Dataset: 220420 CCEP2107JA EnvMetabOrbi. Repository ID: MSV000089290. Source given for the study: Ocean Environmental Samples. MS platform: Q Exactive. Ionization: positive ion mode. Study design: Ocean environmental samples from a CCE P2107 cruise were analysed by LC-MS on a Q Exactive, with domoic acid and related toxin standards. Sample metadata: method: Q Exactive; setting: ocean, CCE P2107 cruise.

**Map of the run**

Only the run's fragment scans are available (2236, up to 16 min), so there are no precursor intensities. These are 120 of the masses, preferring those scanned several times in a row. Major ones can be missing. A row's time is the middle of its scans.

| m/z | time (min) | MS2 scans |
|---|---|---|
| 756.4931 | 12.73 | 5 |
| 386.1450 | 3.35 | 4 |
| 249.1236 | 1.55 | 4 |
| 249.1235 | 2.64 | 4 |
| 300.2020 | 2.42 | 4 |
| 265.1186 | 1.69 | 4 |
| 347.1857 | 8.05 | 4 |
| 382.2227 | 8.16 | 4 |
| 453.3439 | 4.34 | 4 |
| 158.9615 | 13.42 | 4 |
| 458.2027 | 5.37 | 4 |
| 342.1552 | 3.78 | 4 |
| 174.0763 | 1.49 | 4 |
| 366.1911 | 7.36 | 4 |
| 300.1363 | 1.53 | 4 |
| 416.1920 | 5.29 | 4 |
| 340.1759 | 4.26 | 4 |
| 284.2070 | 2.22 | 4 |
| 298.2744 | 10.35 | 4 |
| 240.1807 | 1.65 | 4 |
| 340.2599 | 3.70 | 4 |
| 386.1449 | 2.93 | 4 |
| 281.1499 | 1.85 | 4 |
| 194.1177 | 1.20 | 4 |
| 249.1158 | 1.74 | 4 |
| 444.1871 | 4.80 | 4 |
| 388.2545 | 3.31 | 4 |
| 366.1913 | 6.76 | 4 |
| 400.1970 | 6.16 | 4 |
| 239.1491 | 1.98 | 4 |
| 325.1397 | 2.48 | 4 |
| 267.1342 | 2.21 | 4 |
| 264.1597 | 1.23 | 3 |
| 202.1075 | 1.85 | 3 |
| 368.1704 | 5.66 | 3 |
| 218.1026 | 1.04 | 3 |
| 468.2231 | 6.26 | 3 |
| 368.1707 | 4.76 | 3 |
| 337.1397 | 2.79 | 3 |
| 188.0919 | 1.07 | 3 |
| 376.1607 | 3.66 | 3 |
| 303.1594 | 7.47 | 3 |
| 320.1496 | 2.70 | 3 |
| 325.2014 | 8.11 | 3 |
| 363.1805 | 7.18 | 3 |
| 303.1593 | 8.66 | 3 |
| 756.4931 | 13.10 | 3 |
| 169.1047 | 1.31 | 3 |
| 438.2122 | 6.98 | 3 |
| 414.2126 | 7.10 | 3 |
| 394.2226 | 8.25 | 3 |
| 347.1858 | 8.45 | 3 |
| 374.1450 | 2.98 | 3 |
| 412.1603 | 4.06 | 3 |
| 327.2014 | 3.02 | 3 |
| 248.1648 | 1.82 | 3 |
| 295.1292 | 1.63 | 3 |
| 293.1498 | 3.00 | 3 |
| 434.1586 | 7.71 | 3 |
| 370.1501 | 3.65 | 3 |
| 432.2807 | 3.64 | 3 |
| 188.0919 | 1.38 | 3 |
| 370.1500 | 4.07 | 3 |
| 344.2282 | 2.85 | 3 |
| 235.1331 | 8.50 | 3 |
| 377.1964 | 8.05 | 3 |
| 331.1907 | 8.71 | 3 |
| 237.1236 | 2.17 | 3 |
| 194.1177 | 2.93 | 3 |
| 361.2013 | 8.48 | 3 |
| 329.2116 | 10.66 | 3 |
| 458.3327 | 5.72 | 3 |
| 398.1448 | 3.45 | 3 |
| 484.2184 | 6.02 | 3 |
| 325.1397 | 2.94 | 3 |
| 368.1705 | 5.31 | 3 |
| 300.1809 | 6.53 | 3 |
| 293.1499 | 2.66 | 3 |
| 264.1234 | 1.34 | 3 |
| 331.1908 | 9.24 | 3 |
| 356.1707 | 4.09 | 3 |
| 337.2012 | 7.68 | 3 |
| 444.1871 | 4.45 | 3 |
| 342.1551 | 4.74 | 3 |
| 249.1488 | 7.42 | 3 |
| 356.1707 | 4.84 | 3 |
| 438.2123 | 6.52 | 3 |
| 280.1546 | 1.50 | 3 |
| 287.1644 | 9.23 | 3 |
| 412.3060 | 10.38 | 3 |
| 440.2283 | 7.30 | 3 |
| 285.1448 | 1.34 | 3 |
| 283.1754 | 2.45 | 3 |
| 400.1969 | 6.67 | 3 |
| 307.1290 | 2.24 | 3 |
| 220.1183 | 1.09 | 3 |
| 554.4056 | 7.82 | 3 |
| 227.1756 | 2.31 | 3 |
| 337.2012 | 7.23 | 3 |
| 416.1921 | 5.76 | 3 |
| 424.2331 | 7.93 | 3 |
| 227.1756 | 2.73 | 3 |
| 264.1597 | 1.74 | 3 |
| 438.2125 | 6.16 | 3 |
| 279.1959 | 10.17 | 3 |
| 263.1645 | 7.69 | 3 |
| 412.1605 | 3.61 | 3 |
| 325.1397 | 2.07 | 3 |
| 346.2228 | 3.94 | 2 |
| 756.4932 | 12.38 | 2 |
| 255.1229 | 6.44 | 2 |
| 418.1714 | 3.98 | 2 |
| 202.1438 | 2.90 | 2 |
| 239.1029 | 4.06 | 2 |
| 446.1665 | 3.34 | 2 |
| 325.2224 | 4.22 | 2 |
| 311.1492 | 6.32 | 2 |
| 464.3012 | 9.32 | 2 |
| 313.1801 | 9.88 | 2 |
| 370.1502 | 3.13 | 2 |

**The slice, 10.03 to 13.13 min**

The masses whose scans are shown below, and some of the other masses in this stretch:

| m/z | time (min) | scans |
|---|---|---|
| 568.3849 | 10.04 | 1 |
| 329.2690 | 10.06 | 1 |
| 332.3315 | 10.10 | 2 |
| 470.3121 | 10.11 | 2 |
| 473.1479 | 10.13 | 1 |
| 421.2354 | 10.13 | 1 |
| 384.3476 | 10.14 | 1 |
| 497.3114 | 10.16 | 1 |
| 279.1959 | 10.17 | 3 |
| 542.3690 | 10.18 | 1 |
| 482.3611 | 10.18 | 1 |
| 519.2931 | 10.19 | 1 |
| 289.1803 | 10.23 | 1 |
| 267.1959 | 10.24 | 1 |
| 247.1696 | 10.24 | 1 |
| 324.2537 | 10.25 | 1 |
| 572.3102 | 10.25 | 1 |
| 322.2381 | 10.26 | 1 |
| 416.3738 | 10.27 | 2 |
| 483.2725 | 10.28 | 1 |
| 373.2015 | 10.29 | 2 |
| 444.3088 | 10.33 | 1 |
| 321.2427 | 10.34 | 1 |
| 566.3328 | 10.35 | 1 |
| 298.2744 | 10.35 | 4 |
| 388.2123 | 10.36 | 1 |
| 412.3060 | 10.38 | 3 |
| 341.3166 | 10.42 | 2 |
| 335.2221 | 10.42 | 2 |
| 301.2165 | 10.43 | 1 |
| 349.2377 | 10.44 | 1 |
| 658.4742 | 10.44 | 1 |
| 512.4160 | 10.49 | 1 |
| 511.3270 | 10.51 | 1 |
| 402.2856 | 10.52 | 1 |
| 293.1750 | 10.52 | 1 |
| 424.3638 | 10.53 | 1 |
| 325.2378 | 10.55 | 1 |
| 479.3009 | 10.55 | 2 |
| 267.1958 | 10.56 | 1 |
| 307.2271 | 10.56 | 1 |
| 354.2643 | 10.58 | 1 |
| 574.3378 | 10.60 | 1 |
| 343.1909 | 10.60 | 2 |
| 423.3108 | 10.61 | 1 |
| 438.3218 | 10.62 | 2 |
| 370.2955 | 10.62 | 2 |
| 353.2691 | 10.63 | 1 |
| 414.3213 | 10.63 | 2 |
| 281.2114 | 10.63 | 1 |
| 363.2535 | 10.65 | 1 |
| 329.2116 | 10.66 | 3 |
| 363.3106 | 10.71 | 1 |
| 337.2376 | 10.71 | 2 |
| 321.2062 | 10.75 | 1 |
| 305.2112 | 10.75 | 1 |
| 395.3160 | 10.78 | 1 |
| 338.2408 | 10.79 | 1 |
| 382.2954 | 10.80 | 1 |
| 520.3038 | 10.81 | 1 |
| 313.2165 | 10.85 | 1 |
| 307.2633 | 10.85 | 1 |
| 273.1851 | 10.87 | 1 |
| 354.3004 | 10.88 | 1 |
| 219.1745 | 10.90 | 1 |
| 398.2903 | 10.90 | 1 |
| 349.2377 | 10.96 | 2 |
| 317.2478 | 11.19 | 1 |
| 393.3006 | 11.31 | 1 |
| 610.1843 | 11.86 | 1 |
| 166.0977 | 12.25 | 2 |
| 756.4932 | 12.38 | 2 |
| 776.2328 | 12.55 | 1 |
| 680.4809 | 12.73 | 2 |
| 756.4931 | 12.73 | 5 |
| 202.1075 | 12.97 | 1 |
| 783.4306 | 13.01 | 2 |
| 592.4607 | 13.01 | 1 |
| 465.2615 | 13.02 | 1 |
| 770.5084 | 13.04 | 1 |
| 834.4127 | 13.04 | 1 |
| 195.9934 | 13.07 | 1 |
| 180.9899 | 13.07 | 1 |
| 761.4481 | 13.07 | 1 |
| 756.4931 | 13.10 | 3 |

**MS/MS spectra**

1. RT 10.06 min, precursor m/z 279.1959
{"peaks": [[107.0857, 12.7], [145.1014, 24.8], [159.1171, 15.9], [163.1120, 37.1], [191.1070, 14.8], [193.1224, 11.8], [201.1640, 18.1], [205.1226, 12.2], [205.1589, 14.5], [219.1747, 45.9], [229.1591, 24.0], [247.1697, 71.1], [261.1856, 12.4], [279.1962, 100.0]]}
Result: Peaks explained: 247.1697 C16H23O2+, 229.1591 C16H21O+, 219.1747 C15H23O+, 201.1640 C15H21+, 163.1120 C11H15O+, 159.1171 C12H15+. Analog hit: Methyl jasmonate | CCC=CCC1C(=O)CCC1CC(=O)OC | [M+H]+ | delta +54.0470 | +C4H6. Likely C17H26O3, observed as [M+H]+. Treat the relationship as a lead only.

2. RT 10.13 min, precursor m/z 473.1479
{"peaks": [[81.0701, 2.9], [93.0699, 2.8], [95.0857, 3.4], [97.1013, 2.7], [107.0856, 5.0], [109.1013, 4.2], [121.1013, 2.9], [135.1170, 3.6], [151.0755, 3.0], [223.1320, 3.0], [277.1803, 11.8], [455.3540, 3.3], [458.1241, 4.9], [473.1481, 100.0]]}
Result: Tentative formulas, best first: C21H29O10S+, score 0.37. Small ions: 151.0755 C9H11O2+, 135.1170 C10H15+, 109.1013 C8H13+, 107.0856 C8H11+, 95.0857 C7H11+.

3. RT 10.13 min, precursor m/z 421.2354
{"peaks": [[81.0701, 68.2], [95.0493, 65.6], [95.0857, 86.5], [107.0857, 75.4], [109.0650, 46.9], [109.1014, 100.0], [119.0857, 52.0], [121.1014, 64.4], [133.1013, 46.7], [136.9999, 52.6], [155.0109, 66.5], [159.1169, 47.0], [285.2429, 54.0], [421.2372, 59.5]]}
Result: Likely the lipid LPG 14:0 (C20H41O9P, [M+H-2H2O]+). This scan alone may not settle the call.

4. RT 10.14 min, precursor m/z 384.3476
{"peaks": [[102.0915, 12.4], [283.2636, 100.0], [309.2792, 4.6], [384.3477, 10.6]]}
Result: Fragments: 283.2636 C18H35O2+, 102.0915 C5H12NO+. Best ion formula, uncertain: C23H46NO3+.
Possible structures for C23H45NO3 [M+H]+ (probability):
  2-[2-hydroxyethyl(methyl)amino]ethyl (Z)-octadec-9-enoate, CCCCCCCCC=CCCCCCCCC(=O)OCCN(C)CCO 0.10
  Serinolamide A, CCCCCCCCCCCCCC=CCCC(=O)N(C)C(CO)COC 0.03
  none of these 0.87

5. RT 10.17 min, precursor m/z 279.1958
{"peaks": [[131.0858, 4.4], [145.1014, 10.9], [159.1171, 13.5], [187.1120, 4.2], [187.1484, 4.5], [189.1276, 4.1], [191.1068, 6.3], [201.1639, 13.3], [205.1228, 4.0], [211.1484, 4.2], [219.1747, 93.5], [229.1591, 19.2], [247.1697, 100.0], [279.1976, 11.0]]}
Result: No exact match. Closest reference: Methyl jasmonate, CCC=CCC1C(=O)CCC1CC(=O)OC ([M+H]+ 225.1485), shifted by +54.0470 (+C4H6). Ion C17H27O3+, neutral C17H26O3. The formula is firmer than the structure.

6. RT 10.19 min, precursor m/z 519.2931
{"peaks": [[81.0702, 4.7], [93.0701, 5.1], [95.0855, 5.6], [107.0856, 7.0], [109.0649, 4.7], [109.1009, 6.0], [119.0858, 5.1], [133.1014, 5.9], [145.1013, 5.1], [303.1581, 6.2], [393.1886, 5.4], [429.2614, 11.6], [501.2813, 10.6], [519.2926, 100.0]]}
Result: Ion C27H44NaO8+, likely [M+Na]+ of C27H44O8; structure open.

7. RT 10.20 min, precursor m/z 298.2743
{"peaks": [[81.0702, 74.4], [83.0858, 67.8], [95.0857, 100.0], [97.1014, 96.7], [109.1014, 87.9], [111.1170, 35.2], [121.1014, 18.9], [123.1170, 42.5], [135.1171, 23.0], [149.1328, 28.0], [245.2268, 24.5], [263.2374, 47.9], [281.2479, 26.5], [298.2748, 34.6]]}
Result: Fragment formulas: 109.1014 C8H13+, 97.1014 C7H13+, 95.0857 C7H11+, 81.0702 C6H9+. Ion formula C18H36NO2+; adduct and structure open. Class: Fatty Acyls.

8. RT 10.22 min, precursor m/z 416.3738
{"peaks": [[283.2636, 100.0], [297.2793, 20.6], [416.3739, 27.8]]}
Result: Best ion formula, uncertain: C24H50NO4+.

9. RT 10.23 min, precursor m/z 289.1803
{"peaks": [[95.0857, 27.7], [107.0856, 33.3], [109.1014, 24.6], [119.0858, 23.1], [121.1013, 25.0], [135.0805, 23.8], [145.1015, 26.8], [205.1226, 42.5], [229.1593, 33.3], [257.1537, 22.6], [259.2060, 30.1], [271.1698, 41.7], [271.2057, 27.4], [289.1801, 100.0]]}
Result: Ion formula C18H25O3+; adduct and structure open.

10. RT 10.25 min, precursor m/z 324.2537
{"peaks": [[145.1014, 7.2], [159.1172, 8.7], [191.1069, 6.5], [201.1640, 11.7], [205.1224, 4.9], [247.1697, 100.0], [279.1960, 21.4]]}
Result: Assigned product ions: 279.1960 C17H27O3+, 247.1697 C16H23O2+, 159.1172 C12H15+. Ion C19H34NO3+, likely [M+NH4]+ of C19H30O3; structure open.

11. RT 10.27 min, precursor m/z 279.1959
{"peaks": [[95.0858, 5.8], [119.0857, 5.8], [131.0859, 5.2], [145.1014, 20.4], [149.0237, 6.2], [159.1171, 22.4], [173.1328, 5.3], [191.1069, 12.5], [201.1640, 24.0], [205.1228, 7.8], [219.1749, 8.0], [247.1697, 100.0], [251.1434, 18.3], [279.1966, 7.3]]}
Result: Ion formula C17H27O3+; adduct and structure open.

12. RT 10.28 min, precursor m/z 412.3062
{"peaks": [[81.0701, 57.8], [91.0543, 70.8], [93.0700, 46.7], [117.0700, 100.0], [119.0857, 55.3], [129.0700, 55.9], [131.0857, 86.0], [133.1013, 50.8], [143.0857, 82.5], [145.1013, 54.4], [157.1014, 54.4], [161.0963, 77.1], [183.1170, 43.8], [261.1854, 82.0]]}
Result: Ion C23H42NO5+, likely [M+NH4]+ of C23H38O5; structure open.

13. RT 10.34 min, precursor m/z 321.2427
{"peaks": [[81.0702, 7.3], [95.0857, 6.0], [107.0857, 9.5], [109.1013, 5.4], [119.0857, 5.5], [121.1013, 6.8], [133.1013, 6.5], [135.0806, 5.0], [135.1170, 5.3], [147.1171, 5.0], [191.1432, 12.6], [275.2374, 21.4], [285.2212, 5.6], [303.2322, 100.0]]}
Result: Assigned product ions: 303.2322 C20H31O2+, 275.2374 C19H31O+, 191.1432 C13H19O+, 107.0857 C8H11+. Tentatively 12,15-Epoxy-13,14-dimethyloctadeca-12,14,16-trienoic acid, CC=Cc1oc(CCCCCCCCCCC(=O)O)c(C)c1C or a related isomer (C20H32O3, [M+H]+).

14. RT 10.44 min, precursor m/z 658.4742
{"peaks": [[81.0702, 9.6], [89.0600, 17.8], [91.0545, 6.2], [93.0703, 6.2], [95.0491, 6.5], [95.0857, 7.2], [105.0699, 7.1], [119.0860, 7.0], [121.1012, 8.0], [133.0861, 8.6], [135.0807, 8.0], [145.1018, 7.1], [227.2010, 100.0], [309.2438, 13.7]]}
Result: Best ion formula, uncertain: C32H68NO12+. This spectrum alone may not be enough to confirm it.
Possible structures for C32H64O12 [M+NH4]+ (probability):
  CCCCCCCCCCCC(=O)OCCOCCOCCOCCOCCOCCOCCOCCOCCOCCO 0.20
  none of these 0.80

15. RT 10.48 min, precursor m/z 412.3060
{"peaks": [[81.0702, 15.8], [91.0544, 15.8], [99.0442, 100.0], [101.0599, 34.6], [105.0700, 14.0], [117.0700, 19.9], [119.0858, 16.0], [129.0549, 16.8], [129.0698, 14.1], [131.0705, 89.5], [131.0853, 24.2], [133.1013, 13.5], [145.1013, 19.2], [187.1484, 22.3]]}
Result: Peaks explained: 131.0705 C6H11O3+, 99.0442 C5H7O2+. Ion formula C23H42NO5+; adduct and structure open.

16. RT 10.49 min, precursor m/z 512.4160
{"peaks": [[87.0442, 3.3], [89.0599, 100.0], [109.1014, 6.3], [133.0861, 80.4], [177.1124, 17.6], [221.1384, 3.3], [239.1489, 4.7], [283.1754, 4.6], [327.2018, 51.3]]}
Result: Assigned product ions: 327.2018 C14H31O8+, 89.0599 C4H9O2+. Ion C26H58NO8+, likely [M+NH4]+ of C26H54O8; structure open. Class: Organooxygen compounds.

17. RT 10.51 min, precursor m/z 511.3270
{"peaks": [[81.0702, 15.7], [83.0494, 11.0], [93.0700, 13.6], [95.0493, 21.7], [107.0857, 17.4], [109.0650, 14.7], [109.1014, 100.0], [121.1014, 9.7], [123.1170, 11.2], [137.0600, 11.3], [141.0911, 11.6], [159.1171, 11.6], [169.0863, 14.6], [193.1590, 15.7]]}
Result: Fragments: 193.1590 C13H21O+, 109.1014 C8H13+, 109.0650 C7H9O+, 107.0857 C8H11+, 95.0493 C6H7O+, 81.0702 C6H9+. Ion C28H47O8+, likely [M+H]+ of C28H46O8; structure open.

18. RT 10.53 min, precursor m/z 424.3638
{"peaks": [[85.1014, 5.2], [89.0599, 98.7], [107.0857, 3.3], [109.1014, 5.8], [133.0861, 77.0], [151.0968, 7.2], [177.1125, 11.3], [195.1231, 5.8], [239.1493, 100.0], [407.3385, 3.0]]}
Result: Tentatively Laureth-5, CCCCCCCCCCCCOCCOCCOCCOCCOCCO or a related isomer (C22H46O6, [M+NH4]+). Class: Organooxygen compounds.

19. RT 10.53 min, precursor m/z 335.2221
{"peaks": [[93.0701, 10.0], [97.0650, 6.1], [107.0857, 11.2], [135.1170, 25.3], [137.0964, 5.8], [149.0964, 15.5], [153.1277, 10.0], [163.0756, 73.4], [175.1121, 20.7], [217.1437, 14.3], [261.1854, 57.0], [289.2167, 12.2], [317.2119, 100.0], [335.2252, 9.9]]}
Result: Ion formula C20H31O4+; adduct and structure open.

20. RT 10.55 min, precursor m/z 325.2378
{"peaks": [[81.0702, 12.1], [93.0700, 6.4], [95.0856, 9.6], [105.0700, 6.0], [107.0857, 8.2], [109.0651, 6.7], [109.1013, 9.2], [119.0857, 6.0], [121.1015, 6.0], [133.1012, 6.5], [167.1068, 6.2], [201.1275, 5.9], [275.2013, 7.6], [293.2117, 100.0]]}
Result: Ion C19H33O4+, likely [M+H]+ of C19H32O4; structure open.

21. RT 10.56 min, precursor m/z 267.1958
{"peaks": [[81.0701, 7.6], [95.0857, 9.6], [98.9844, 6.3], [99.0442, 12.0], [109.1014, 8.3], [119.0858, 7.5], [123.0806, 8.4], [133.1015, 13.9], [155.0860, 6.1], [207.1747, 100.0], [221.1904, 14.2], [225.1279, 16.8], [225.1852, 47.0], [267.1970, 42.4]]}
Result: Ion formula C16H27O3+; adduct and structure open.

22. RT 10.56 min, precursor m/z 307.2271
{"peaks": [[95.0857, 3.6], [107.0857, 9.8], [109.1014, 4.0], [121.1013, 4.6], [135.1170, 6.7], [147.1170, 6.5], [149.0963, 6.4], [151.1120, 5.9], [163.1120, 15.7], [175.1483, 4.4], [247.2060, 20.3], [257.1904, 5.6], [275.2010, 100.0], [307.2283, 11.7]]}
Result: Elutes with scan 20, and together they fit one molecule, C19H32O4, as [M+H]+ there and [M+H-H2O]+ here. That would make the ion C19H31O3+.

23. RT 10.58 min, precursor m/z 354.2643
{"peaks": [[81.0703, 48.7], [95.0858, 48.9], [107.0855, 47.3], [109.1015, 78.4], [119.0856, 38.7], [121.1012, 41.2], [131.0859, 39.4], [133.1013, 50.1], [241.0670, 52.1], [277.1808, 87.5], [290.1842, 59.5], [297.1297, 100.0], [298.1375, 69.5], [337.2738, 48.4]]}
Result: Ion C20H36NO4+, likely [M+NH4]+ of C20H32O4; structure open.

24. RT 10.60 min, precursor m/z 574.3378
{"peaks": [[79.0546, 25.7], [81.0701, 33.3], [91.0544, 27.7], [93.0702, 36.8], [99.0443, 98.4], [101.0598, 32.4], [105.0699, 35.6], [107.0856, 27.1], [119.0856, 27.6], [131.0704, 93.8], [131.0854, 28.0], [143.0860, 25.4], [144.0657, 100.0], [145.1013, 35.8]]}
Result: Ion C32H48NO8+, likely [M+H]+ of C32H47NO8; structure open.

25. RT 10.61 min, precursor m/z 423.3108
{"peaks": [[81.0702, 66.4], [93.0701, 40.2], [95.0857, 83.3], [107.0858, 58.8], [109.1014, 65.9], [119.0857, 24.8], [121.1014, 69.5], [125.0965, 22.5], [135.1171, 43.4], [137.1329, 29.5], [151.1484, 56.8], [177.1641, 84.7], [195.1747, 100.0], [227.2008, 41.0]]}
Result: Fragment formulas: 195.1747 C13H23O+, 177.1641 C13H21+, 95.0857 C7H11+. Ion formula C25H43O5+; adduct and structure open.

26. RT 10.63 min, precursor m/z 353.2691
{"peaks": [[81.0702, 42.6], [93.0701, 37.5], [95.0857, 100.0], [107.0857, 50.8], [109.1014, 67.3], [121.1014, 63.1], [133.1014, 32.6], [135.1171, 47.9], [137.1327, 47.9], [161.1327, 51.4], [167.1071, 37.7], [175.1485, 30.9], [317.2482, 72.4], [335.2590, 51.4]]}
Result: Assigned ions: 317.2482 C21H33O2+, 109.1014 C8H13+, 95.0857 C7H11+. Ion C21H37O4+, likely [M+H]+ of C21H36O4; structure open.

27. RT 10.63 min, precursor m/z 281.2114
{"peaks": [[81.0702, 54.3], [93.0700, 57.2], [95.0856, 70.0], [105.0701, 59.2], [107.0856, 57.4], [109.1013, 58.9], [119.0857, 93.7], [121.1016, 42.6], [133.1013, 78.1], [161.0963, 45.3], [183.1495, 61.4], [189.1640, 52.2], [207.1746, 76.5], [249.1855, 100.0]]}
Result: Ion formula C17H29O3+; adduct and structure open.

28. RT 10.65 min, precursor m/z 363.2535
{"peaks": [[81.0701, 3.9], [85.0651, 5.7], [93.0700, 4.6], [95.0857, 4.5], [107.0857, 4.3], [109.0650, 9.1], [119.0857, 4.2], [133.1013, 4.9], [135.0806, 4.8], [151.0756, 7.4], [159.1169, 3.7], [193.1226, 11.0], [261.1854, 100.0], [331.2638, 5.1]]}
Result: Ion formula C22H35O4+; adduct and structure open.

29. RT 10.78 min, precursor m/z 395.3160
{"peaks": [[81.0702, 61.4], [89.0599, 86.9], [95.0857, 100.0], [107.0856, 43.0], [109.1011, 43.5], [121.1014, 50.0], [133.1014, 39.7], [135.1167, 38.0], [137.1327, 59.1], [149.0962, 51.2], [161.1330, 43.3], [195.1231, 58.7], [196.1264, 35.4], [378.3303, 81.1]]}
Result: Ion C24H43O4+, likely [M+H]+ of C24H42O4; structure open.

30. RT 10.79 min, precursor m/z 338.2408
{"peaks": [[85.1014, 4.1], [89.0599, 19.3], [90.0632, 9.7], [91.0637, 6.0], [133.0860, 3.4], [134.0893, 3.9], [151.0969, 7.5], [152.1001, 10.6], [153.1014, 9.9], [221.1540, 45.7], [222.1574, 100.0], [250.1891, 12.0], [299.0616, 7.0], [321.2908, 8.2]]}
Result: Ion formula C20H33O4+; adduct and structure open. What was isolated is the M+1 isotope of that ion.

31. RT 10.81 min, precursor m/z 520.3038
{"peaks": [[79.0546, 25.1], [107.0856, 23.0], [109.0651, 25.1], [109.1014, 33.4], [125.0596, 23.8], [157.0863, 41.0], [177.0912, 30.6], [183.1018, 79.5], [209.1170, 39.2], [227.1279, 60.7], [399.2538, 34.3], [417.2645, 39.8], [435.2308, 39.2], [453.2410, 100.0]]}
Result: Best ion formula, uncertain: C26H47ClNO7+.

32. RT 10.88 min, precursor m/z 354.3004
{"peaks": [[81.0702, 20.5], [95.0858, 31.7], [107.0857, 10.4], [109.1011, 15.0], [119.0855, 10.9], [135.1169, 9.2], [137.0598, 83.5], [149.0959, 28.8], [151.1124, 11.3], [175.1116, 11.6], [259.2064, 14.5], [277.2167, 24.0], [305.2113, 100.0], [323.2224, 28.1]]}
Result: Best ion formula, uncertain: C21H40NO3+.
Possible structures for C21H36O3 [M+NH4]+ (probability):
  Pregnanetriol, CC(O)C1(O)CCC2C3CCC4CC(O)CCC4(C)C3CCC21C 0.11
  none of these 0.89

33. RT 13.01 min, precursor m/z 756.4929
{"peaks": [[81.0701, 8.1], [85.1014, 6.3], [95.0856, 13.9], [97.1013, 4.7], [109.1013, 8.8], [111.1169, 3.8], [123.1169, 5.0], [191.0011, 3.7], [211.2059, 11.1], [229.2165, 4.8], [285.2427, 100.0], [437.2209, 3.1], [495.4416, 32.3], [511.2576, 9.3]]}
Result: Fragments are those of a sulfoquinovosyldiacylglycerol. Mass fits SQDG 14:0_14:0, C37H70O12S, as [M+NH4]+. Branching and the place of the chain on the backbone are not determined.

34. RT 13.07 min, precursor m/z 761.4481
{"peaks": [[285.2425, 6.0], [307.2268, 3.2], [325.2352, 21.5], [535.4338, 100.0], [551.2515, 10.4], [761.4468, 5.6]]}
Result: Comes out with scan 33, and together they fit one molecule, C37H70O12S, as [M+NH4]+ there and [M+Na]+ here. Peaks explained: 535.4338 C31H60NaO5+, 325.2352 C17H34NaO4+, 285.2425 C17H33O3+. Likely the lipid SQDG 28:0 (C37H70O12S, [M+Na]+).

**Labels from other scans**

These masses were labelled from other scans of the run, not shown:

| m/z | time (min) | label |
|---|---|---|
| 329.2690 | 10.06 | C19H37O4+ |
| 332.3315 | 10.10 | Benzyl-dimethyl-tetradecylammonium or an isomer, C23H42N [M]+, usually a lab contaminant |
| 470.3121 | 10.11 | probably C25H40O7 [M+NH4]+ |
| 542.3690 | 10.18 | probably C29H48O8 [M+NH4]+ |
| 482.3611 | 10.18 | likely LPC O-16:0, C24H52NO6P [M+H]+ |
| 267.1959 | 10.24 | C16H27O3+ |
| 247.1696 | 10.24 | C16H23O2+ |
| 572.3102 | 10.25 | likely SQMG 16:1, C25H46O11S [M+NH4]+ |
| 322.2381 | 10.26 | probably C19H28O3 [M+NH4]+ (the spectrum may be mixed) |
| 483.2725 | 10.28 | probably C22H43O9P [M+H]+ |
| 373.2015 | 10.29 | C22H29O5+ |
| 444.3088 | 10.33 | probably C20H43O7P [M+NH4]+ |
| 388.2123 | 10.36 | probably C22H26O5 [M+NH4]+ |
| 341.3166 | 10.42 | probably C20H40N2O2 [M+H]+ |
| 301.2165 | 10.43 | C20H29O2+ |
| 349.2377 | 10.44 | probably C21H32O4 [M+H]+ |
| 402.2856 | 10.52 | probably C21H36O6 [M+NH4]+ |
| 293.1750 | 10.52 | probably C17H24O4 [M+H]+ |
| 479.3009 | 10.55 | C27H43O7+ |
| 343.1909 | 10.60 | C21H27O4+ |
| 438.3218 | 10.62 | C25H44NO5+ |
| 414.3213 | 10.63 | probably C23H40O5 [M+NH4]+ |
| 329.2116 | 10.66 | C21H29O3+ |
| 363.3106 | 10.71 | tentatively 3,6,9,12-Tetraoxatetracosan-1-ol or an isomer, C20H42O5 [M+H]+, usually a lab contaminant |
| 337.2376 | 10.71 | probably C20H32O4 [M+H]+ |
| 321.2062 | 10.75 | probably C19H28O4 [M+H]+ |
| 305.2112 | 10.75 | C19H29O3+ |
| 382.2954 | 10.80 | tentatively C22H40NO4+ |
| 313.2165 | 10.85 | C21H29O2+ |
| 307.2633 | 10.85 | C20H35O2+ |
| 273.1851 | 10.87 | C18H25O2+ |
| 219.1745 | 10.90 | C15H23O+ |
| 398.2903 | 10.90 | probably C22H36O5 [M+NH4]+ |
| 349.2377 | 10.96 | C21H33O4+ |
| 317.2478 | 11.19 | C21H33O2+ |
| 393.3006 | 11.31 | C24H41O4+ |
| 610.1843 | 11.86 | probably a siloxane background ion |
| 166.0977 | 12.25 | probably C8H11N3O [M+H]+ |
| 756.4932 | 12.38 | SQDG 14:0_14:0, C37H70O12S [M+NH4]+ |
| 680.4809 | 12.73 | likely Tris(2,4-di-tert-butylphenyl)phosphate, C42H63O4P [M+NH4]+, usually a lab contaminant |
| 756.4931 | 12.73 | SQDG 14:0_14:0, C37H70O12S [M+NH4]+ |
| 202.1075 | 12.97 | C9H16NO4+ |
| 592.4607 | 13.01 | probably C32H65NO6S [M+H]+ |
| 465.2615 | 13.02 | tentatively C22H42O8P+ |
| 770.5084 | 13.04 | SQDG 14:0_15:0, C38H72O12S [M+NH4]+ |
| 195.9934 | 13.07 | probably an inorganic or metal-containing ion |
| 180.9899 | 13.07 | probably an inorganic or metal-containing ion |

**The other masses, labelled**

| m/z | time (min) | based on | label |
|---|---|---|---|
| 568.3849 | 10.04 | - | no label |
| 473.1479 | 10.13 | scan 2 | no label |
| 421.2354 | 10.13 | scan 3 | likely LPG 14:0, C20H41O9P [M+H-2H2O]+ |
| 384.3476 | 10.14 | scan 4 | tentatively C23H46NO3+ |
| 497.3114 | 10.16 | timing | probably [M+H]+ of the molecule that gives 519.2931 (C27H44O8) |
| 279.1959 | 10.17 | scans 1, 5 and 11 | probably C17H26O3 [M+H]+ |
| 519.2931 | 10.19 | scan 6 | probably C27H44O8 [M+Na]+ |
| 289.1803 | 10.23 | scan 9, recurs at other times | C18H25O3+ (perhaps background, or a peak's tail) |
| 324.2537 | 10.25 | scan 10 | probably C19H30O3 [M+NH4]+ |
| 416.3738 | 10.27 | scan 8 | tentatively C24H50NO4+ |
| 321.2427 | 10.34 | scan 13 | tentatively 12,15-Epoxy-13,14-dimethyloctadeca-12,14,16-trienoic acid or an isomer, C20H32O3 [M+H]+ |
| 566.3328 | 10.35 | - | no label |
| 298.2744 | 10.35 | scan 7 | C18H36NO2+ |
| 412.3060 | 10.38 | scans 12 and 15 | probably C23H38O5 [M+NH4]+ |
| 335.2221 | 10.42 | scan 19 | C20H31O4+ |
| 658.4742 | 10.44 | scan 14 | tentatively C32H68NO12+ |
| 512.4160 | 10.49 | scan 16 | probably C26H54O8 [M+NH4]+ |
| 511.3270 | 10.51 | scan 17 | probably C28H46O8 [M+H]+ |
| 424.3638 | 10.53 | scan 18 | tentatively Laureth-5 or an isomer, C22H46O6 [M+NH4]+, usually a lab contaminant |
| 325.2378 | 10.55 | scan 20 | probably C19H32O4 [M+H]+ |
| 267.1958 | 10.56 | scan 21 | C16H27O3+ |
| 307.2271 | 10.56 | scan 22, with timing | probably [M+H-H2O]+ of the molecule that gives 325.2378 (C19H32O4) |
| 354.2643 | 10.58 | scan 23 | probably C20H32O4 [M+NH4]+ |
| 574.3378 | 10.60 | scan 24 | probably C32H47NO8 [M+H]+ |
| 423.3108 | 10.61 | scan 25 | C25H43O5+ |
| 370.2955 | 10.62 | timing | probably [M+NH4]+ of the molecule that gives 353.2691 (C21H36O4) |
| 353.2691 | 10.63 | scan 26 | probably C21H36O4 [M+H]+ |
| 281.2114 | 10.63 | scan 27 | C17H29O3+ |
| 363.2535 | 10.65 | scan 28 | C22H35O4+ |
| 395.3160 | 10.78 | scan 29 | probably C24H42O4 [M+H]+ |
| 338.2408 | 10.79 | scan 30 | perhaps an isotope peak of C20H33O4+ |
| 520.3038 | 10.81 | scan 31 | tentatively C26H47ClNO7+ |
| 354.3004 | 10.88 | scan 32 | tentatively C21H40NO3+ |
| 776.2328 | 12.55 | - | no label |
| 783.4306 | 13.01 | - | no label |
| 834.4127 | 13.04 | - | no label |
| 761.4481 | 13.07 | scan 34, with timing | probably [M+Na]+ of the molecule that gives 756.4931 (SQDG 14:0_14:0) |
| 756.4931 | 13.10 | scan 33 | SQDG 14:0_14:0, C37H70O12S [M+NH4]+ |

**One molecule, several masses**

- At 10.19 min, 2 masses probably come from one molecule, C27H44O8: 519.2931 [M+Na]+ and 497.3114 [M+H]+.
- At 10.55 min, 2 masses probably come from one molecule, C19H32O4: 325.2378 [M+H]+ and 307.2271 [M+H-H2O]+.
- At 10.63 min, 2 masses probably come from one molecule, C21H36O4: 353.2691 [M+H]+ and 370.2955 [M+NH4]+.
- At 13.10 min, 2 masses probably come from one molecule, SQDG 14:0_14:0 (C37H70O12S): 756.4931 [M+NH4]+ and 761.4481 [M+Na]+.